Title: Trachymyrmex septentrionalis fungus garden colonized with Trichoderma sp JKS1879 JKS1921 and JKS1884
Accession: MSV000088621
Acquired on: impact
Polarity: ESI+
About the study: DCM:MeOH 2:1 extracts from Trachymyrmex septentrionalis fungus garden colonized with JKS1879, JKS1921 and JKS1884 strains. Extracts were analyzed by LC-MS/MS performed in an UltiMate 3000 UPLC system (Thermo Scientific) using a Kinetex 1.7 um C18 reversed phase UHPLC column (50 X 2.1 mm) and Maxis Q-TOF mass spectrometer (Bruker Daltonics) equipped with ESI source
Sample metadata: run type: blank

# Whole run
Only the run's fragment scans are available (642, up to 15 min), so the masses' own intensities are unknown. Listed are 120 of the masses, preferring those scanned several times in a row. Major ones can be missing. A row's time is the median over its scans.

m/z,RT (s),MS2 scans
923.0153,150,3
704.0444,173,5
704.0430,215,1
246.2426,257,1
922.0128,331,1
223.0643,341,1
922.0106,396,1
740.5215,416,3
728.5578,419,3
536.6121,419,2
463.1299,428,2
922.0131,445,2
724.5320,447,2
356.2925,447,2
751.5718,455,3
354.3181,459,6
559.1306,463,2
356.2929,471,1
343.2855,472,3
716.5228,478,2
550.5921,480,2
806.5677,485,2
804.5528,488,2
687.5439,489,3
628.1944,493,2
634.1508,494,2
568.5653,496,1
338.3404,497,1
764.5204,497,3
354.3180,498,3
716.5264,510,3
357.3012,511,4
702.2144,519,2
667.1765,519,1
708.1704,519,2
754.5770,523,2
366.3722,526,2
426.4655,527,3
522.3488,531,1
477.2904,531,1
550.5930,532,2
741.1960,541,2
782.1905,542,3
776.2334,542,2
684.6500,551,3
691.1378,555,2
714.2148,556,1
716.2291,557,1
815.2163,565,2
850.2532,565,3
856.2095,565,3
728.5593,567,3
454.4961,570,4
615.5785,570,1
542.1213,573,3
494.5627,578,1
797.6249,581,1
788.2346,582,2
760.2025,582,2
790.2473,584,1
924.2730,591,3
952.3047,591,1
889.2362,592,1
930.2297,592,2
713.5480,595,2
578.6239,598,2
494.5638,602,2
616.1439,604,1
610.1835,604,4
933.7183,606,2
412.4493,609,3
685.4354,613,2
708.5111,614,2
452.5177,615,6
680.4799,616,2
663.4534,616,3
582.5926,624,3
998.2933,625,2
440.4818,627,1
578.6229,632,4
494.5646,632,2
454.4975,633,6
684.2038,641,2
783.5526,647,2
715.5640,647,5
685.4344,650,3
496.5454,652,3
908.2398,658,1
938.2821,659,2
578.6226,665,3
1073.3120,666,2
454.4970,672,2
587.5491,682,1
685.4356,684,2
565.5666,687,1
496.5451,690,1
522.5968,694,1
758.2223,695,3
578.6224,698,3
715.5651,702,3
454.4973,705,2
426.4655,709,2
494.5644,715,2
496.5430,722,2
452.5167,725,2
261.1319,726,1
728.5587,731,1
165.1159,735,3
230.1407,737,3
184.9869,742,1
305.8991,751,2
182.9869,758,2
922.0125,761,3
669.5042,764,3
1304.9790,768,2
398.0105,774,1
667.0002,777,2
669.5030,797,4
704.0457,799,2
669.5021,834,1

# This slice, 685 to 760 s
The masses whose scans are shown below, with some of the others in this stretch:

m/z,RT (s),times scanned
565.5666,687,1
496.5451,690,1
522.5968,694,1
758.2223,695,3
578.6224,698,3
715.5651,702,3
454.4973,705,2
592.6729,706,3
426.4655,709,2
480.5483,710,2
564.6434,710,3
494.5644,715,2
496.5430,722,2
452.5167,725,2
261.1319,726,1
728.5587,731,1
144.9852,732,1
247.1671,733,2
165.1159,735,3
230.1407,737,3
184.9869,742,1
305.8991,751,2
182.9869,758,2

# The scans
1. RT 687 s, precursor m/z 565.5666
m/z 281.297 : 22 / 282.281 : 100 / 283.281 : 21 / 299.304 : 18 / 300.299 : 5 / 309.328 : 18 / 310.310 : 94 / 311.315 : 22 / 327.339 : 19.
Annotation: Likely N-[2-(hexadecanoylamino)ethyl]octadecanamide, CCCCCCCCCCCCCCCCCC(=O)NCCNC(=O)CCCCCCCCCCCCCCC or a close isomer (C36H72N2O2, [M+H]+).
Assigned peaks:
- 281.297 C18H37N2+
- 282.281 C18H36NO+
- 309.328 C20H41N2+
- 310.310 C20H40NO+
- 327.339 C20H43N2O+

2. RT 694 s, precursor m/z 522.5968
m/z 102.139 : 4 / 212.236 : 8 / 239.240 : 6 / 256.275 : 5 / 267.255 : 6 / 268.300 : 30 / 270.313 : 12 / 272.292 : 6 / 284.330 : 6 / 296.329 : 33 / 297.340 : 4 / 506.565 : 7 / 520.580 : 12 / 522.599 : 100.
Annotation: Ion formula probably C36H76N+.

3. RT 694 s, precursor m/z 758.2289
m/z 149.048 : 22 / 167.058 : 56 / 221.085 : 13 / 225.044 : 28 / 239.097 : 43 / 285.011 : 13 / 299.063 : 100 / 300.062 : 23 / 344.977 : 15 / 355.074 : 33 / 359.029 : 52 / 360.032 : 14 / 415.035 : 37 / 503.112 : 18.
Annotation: Reads as siloxane background ion.

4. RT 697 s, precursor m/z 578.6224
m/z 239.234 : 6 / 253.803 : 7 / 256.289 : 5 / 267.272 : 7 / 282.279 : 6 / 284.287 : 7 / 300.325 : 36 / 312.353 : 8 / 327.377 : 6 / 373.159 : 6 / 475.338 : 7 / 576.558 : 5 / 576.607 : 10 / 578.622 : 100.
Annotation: Ion formula probably C39H80NO+.

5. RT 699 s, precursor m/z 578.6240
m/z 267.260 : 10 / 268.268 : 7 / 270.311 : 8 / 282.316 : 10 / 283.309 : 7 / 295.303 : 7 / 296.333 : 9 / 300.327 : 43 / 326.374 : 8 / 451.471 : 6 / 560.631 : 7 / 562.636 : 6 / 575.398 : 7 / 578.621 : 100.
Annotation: Ranked ion formulas (unconfirmed): C39H80NO+, score 0.26.

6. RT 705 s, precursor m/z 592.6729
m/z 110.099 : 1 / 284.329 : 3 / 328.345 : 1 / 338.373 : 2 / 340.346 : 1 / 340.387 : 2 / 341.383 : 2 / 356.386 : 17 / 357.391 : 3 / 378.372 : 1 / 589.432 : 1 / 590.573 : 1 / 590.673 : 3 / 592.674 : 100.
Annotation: Ion formula probably C41H86N+. A better scan would help confirm this.

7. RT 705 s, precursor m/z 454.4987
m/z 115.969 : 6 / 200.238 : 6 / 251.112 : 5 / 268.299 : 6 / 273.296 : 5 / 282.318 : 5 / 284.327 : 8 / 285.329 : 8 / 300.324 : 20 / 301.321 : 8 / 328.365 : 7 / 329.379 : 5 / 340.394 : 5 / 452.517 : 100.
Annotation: Ion formula probably C30H64NO+. A better scan would help confirm this. Some main peaks are unassigned, so the spectrum may be mixed.

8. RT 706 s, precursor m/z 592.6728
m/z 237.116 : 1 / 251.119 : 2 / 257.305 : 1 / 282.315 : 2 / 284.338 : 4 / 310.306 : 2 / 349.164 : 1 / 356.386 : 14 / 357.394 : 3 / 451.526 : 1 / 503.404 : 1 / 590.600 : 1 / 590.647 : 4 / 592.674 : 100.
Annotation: Ion formula probably C41H86N+. A better scan would help confirm this.

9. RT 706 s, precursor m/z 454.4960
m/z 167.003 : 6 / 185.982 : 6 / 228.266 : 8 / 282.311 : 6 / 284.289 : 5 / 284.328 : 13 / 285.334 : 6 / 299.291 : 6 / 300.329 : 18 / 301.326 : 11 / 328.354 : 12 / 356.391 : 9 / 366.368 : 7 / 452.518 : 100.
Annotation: Ion formula probably C30H64NO+. A better scan would help confirm this. Some main peaks are unassigned, so the spectrum may be mixed.

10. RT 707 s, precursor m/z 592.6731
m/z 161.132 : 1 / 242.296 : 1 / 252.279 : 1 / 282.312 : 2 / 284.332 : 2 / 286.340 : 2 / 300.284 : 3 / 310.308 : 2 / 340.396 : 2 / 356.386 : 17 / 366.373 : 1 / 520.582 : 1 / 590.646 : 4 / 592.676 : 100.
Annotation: Ion formula probably C41H86N+. A better scan would help confirm this.

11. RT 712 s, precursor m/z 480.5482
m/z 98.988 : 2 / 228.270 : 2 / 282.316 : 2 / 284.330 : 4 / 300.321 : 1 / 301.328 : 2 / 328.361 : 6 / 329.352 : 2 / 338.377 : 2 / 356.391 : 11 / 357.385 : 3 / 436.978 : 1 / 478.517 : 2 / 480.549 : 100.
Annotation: Ion formula probably C33H70N+.

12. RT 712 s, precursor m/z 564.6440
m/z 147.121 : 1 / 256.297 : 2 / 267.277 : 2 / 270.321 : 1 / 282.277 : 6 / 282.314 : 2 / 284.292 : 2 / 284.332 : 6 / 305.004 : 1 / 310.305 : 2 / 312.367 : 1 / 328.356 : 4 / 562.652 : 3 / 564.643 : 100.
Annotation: Ion formula probably C39H82N+.

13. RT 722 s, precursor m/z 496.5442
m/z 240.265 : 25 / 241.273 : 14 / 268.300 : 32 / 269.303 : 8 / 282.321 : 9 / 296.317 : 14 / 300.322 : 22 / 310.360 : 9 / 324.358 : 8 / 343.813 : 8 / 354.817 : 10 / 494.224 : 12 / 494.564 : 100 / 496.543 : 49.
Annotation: Ion formula probably C33H70NO+. Some main peaks are unassigned, so the spectrum may be mixed.

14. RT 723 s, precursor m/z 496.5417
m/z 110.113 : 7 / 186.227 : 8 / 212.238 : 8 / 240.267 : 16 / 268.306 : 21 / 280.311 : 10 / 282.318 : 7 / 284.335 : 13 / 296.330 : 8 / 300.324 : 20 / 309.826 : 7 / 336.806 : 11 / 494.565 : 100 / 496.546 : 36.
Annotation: Ion formula probably C33H70NO+. A better scan would help confirm this.

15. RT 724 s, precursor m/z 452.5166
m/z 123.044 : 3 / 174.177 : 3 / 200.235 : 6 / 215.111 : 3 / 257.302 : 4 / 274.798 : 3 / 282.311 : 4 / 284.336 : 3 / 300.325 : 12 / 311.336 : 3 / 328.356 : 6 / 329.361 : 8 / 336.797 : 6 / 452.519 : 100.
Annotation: Ion formula probably C31H66N+. A better scan would help confirm this.

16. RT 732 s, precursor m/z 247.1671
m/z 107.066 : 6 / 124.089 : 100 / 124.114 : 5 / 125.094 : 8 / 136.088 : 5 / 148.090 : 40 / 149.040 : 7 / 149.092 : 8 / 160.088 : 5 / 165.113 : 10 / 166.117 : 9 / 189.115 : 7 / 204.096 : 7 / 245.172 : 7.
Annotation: Ion formula probably C12H19N6+. Another ion of the same compound would help confirm this.
Assigned peaks:
- 124.089 C6H10N3+ (C6H9N3 lost)
- 124.114 C8H14N+ (C4H5N5 lost)
- 136.088 C7H10N3+ (C5H9N3 lost)
- 160.088 C9H10N3+ (C3H9N3 lost)
- 165.113 C8H13N4+ (C4H6N2 lost)
- 189.115 C10H13N4+ (C2H6N2 lost)

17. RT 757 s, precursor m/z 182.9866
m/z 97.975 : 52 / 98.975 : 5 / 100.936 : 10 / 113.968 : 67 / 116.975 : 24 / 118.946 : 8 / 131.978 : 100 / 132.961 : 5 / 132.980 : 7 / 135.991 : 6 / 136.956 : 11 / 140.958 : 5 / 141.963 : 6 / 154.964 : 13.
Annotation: Reads as inorganic or metal-containing ion.

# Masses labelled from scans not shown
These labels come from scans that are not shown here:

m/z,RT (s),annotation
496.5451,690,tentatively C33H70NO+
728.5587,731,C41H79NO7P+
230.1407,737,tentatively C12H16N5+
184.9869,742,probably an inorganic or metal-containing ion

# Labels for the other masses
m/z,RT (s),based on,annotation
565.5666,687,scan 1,"likely N-[2-(hexadecanoylamino)ethyl]octadecanamide or an isomer, C36H72N2O2 [M+H]+, usually a lab contaminant"
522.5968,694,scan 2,tentatively C36H76N+
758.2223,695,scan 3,probably a siloxane background ion
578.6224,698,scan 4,tentatively C39H80NO+
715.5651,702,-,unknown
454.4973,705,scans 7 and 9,tentatively C30H64NO+ (the spectrum may be mixed)
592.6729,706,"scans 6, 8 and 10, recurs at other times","tentatively C41H86N+ (perhaps background, or a peak's tail)"
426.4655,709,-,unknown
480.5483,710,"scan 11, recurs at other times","tentatively C33H70N+ (perhaps background, or a peak's tail)"
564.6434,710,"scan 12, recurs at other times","tentatively C39H82N+ (perhaps background, or a peak's tail)"
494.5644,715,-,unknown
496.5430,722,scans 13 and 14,tentatively C33H70NO+ (the spectrum may be mixed)
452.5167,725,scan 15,tentatively C31H66N+
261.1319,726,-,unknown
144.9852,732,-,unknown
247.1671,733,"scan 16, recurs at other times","tentatively C12H19N6+ (perhaps background, or a peak's tail)"
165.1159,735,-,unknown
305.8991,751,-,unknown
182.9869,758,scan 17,probably an inorganic or metal-containing ion